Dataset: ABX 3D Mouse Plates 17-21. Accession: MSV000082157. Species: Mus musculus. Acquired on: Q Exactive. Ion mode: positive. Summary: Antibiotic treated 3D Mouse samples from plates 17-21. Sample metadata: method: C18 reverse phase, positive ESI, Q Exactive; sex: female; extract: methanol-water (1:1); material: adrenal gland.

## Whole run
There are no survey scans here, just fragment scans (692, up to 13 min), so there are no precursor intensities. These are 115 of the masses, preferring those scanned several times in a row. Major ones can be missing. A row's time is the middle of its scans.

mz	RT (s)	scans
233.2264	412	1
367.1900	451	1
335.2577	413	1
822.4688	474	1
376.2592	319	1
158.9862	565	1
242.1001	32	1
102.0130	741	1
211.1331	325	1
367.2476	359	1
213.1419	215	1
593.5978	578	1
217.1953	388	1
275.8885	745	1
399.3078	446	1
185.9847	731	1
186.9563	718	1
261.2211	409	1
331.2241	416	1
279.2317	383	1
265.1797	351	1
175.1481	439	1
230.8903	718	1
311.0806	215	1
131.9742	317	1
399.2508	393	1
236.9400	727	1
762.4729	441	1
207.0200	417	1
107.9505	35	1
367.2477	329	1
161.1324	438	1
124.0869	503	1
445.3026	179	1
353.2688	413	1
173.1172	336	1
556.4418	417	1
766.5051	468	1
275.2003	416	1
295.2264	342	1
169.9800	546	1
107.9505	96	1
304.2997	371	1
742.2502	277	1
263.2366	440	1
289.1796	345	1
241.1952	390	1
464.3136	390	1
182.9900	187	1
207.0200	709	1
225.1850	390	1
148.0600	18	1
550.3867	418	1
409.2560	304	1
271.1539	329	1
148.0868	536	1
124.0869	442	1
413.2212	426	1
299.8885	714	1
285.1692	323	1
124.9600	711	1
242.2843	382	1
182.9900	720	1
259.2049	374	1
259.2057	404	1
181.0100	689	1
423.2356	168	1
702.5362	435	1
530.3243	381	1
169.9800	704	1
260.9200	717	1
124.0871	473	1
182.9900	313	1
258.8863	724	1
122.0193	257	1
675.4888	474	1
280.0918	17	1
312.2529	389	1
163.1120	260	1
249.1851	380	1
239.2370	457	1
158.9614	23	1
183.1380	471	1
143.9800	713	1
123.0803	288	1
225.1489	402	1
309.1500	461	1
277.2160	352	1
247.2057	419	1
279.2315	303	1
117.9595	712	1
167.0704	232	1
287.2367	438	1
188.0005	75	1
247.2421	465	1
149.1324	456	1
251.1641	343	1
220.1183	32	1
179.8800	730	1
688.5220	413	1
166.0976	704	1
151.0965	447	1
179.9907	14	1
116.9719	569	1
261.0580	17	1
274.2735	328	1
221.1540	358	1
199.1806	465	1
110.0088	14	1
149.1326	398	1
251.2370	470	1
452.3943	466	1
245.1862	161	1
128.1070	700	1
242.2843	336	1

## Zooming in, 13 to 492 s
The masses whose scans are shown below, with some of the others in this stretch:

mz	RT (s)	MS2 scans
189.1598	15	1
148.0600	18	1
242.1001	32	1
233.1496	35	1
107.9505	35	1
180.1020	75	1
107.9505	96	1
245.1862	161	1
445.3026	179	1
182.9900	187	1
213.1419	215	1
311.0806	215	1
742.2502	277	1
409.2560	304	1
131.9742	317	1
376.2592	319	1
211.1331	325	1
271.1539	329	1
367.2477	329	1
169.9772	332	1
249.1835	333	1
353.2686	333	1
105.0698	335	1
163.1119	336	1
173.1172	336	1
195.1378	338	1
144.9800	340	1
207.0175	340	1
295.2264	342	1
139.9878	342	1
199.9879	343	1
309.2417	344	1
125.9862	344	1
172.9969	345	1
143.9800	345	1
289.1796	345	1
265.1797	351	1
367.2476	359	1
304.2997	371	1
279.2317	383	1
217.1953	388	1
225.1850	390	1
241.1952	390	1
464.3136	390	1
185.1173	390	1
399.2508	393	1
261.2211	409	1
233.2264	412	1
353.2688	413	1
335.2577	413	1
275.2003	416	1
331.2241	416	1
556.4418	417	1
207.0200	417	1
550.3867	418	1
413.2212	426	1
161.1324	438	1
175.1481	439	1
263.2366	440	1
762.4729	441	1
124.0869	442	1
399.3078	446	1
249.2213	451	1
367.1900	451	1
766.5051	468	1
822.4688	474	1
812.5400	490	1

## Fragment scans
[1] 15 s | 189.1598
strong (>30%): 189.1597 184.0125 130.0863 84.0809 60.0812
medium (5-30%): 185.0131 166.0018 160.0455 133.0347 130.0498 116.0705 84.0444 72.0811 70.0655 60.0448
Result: The ion is C9H21N2O2+. (p = 1.00).
Peaks:
- 60.0448: C2H6NO+
- 60.0812: C3H10N+
- 70.0655: C4H8N+
- 72.0811: C4H10N+
- 84.0444: C4H6NO+
- 84.0809: C5H10N+
- 116.0705: C5H10NO2+ (loss of C4H11N)
- 130.0863: C6H12NO2+ (loss of C3H9N)
- 189.1597: precursor

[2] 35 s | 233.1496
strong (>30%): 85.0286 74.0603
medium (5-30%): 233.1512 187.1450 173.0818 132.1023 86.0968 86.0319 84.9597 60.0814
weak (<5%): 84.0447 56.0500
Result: Likely formula C10H20N2O4 ([M+H]+, ion C10H21N2O4+). (p = 0.99). Class: Carboxylic acids and derivatives.
Peaks:
- 56.0500: C3H6N+
- 60.0814: C3H10N+
- 74.0603: C3H8NO+
- 84.0447: C4H6NO+
- 85.0286: C4H5O2+
- 86.0968: C5H12N+
- 132.1023: C6H14NO2+
- 173.0818: C8H13O4+ (loss of C2H8N2)
- 187.1450: C9H19N2O2+ (loss of CH2O2)
- 233.1512: precursor

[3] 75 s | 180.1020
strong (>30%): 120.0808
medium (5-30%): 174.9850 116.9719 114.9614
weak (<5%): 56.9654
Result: Likely formula C10H13NO2 ([M+H]+, ion C10H14NO2+). (p = 0.99).
Peaks:
- 120.0808: C8H10N+ (loss of C2H4O2)
Structure candidates for C10H13NO2 [M+H]+, most likely first:
- Methyl l-phenylalaninate, COC(=O)C(N)Cc1ccccc1 25%
- something else 75%

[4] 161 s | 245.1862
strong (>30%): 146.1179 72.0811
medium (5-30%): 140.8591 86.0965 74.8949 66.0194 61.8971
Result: Likely formula C12H24N2O3 ([M+H]+, ion C12H25N2O3+). (p = 0.97). Class: Carboxylic acids and derivatives.
Peaks:
- 72.0811: C4H10N+
- 86.0965: C5H12N+
- 146.1179: C7H16NO2+ (loss of C5H9NO)

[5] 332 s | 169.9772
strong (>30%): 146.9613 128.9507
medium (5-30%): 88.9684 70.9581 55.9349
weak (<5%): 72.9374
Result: Reads as inorganic or metal-containing ion. (p = 0.80)

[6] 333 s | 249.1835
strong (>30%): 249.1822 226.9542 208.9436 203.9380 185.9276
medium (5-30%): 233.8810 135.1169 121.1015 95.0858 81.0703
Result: Reads as inorganic or metal-containing ion. (p = 0.80)

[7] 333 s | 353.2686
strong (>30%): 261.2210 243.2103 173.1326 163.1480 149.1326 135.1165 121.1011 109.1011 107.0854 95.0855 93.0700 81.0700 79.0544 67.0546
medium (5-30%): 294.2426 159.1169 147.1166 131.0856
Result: Tentatively the lipid MG 18:3 (C21H36O4, [M+H]+). (p = 0.57).
Peaks:
- 67.0546: C5H7+
- 79.0544: C6H7+
- 81.0700: C6H9+
- 93.0700: C7H9+
- 95.0855: C7H11+
- 107.0854: C8H11+
- 109.1011: C8H13+
- 121.1011: C9H13+
- 131.0856: C10H11+
- 135.1165: C10H15+
- 147.1166: C11H15+
- 149.1326: C11H17+
- 159.1169: C12H15+
- 163.1480: C12H19+
- 173.1326: C13H17+
- 243.2103: C18H27+
- 261.2210: C18H29O+ (loss of C3H8O3)

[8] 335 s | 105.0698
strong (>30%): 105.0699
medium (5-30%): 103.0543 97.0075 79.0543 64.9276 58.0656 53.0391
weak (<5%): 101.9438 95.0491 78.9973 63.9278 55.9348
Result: The ion is C8H9+. A better scan would help confirm this.

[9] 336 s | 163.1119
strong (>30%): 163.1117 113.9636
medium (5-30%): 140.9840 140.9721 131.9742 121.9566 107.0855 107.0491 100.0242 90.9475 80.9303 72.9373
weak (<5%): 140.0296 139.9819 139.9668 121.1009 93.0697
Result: Tentative composition C11H15O+. Much of the strong signal is not assigned to this ion.

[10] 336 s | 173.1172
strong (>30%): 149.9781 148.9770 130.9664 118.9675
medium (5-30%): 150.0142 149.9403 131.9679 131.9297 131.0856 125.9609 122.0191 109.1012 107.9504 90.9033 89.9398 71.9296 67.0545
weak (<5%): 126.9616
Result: Tentative composition C9H17O3+. A better scan would help confirm this. Much of the strong signal is not assigned to this ion.

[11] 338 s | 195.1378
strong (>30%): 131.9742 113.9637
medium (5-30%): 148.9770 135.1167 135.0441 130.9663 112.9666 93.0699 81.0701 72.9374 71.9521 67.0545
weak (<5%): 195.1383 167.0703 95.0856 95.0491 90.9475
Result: Likely formula C12H18O2 ([M+H]+, ion C12H19O2+). Much of the strong signal is not assigned to this ion.

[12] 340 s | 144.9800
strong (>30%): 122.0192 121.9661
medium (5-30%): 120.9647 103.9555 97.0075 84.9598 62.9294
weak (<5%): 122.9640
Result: Reads as inorganic or metal-containing ion. (p = 0.80)

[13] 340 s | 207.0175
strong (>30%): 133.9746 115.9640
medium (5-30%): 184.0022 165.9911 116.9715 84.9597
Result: Reads as inorganic or metal-containing ion. (p = 0.80)

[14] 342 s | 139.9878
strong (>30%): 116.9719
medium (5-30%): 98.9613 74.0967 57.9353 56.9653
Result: Reads as inorganic or metal-containing ion. A better scan would help confirm this. (p = 0.78)

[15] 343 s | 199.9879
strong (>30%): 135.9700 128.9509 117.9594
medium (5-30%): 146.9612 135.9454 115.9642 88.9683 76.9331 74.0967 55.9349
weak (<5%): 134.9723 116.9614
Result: Reads as inorganic or metal-containing ion. (p = 0.80)

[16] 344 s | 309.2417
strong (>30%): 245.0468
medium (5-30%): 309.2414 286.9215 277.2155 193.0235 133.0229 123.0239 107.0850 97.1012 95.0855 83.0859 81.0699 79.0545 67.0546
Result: Tentative composition C19H33O3+. A better scan would help confirm this. Much of the strong signal is not assigned to this ion.

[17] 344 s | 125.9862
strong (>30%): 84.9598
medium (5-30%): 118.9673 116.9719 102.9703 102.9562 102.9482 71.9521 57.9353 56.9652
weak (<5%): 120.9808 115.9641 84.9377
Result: Reads as inorganic or metal-containing ion. (p = 0.80)

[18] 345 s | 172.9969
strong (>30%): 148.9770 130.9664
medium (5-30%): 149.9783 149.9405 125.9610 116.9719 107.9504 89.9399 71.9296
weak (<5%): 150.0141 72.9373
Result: Reads as inorganic or metal-containing ion. (p = 0.80)

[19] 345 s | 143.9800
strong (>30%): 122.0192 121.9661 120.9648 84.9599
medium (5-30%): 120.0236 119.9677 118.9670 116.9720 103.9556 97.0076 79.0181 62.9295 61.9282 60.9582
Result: Reads as inorganic or metal-containing ion. (p = 0.80)

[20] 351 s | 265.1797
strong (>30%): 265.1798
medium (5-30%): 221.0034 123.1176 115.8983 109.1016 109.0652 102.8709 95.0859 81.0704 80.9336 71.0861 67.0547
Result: The ion is C16H25O3+. (p = 0.95).
Peaks:
- 67.0547: C5H7+
- 71.0861: C5H11+
- 81.0704: C6H9+
- 95.0859: C7H11+
- 109.0652: C7H9O+
- 109.1016: C8H13+
- 123.1176: C9H15+
- 265.1798: precursor
Structure candidates for C16H24O3 [M+H]+, most likely first:
- C=C1OC(=O)OC1(C)CCC=C(C)CCC=C(C)C 16%
- COC1C=C(CCC2(C)C(C)=CCCC2C)C(=O)O1 8%
- COC(=O)CCC(C)=CCC1(C)CCC=C(C)C1=O 5%
- COC1(CC=C(C)CCC=C(C)C)C=C(C)C(=O)O1 4%
- something else 67%

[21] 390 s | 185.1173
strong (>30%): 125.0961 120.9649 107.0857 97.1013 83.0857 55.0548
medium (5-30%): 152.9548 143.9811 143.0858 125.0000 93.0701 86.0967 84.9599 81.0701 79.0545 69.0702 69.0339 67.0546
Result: The ion is C10H17O3+. (p = 1.00).
Peaks:
- 55.0548: C4H7+
- 67.0546: C5H7+
- 69.0339: C4H5O+
- 69.0702: C5H9+
- 79.0545: C6H7+
- 81.0701: C6H9+
- 83.0857: C6H11+
- 93.0701: C7H9+ (loss of C3H8O3)
- 97.1013: C7H13+ (loss of C3H4O3)
- 107.0857: C8H11+ (loss of C2H6O3)
- 125.0961: C8H13O+ (loss of C2H4O2)

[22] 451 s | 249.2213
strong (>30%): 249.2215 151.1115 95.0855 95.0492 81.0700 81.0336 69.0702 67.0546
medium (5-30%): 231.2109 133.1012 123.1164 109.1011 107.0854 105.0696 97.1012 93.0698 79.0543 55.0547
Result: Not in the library, but it fragments like FA 18:3;O offset by -46.0055 = -CH2O2. 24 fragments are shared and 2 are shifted. Ion C17H29O+, neutral C17H28O. The scaffold is a hypothesis.
Peaks:
- 55.0547: C4H7+
- 67.0546: C5H7+
- 69.0702: C5H9+
- 79.0543: C6H7+
- 81.0336: C5H5O+
- 81.0700: C6H9+
- 93.0698: C7H9+
- 95.0492: C6H7O+
- 95.0855: C7H11+
- 97.1012: C7H13+
- 105.0696: C8H9+
- 107.0854: C8H11+
- 109.1011: C8H13+
- 123.1164: C9H15+
- 133.1012: C10H13+
- 151.1115: C10H15O+ (loss of C7H14)
- 231.2109: C17H27+ (loss of H2O)
- 249.2215: precursor

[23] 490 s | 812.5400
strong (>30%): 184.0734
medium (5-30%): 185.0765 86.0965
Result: The ion is C44H79NO10P+. (p = 0.97). Class: Glycerophospholipids.
Peaks:
- 86.0965: C5H12N+
- 184.0734: C5H15NO4P+

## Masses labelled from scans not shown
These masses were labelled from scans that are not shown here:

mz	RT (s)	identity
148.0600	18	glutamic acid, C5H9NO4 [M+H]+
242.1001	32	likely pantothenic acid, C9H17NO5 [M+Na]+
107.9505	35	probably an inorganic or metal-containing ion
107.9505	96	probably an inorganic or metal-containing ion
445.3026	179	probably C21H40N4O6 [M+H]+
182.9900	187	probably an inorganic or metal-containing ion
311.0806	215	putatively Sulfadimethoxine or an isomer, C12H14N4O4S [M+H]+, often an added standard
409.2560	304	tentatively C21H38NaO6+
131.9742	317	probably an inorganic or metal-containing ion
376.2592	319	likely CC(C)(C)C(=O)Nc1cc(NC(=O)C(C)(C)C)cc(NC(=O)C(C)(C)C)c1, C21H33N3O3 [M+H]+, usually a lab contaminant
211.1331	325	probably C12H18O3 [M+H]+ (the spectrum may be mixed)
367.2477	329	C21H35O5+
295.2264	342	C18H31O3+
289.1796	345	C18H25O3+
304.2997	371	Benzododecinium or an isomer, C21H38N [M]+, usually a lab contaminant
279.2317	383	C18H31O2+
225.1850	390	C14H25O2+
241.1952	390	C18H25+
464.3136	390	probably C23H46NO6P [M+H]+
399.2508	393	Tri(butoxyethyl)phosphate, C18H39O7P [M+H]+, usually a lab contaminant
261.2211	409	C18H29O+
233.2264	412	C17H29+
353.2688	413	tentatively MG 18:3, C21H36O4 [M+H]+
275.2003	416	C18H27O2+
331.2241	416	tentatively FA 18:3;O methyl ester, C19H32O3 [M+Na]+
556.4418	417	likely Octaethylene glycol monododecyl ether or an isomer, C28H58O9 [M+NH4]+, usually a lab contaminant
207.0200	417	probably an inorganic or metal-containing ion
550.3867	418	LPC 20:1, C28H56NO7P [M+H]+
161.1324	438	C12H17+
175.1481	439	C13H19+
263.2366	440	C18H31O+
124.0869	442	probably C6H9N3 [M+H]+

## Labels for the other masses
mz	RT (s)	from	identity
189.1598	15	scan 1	C9H21N2O2+
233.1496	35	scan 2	probably C10H20N2O4 [M+H]+
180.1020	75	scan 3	probably C10H13NO2 [M+H]+
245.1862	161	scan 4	probably C12H24N2O3 [M+H]+
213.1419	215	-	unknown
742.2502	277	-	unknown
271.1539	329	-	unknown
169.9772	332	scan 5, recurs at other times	probably an inorganic or metal-containing ion (perhaps background, or a peak's tail)
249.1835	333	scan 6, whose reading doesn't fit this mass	unknown
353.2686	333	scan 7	tentatively MG 18:3, C21H36O4 [M+H]+
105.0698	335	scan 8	probably C8H9+
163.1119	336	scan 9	tentatively C11H15O+ (the spectrum may be mixed)
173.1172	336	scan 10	tentatively C9H17O3+ (the spectrum may be mixed)
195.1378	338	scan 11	probably C12H18O2 [M+H]+ (the spectrum may be mixed)
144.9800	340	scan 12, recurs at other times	probably an inorganic or metal-containing ion (perhaps background, or a peak's tail)
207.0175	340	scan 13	probably an inorganic or metal-containing ion
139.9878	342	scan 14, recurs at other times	probably an inorganic or metal-containing ion (perhaps background, or a peak's tail)
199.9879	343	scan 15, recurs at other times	probably an inorganic or metal-containing ion (perhaps background, or a peak's tail)
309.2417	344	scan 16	tentatively C19H33O3+ (the spectrum may be mixed)
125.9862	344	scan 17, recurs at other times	probably an inorganic or metal-containing ion (perhaps background, or a peak's tail)
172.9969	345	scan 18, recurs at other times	probably an inorganic or metal-containing ion (perhaps background, or a peak's tail)
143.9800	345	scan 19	probably an inorganic or metal-containing ion
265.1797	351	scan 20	C16H25O3+
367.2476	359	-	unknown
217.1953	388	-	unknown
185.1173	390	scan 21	C10H17O3+
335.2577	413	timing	probably [M+H-H2O]+ of the molecule that gives 353.2688 (tentatively MG 18:3)
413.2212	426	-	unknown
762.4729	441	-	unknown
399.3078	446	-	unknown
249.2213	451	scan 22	C17H29O+
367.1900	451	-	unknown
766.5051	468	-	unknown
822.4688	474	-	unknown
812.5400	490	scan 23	C44H79NO10P+

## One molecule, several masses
- At 413 s, 2 masses probably come from one molecule, tentatively MG 18:3 (C21H36O4): 353.2688 [M+H]+ and 335.2577 [M+H-H2O]+.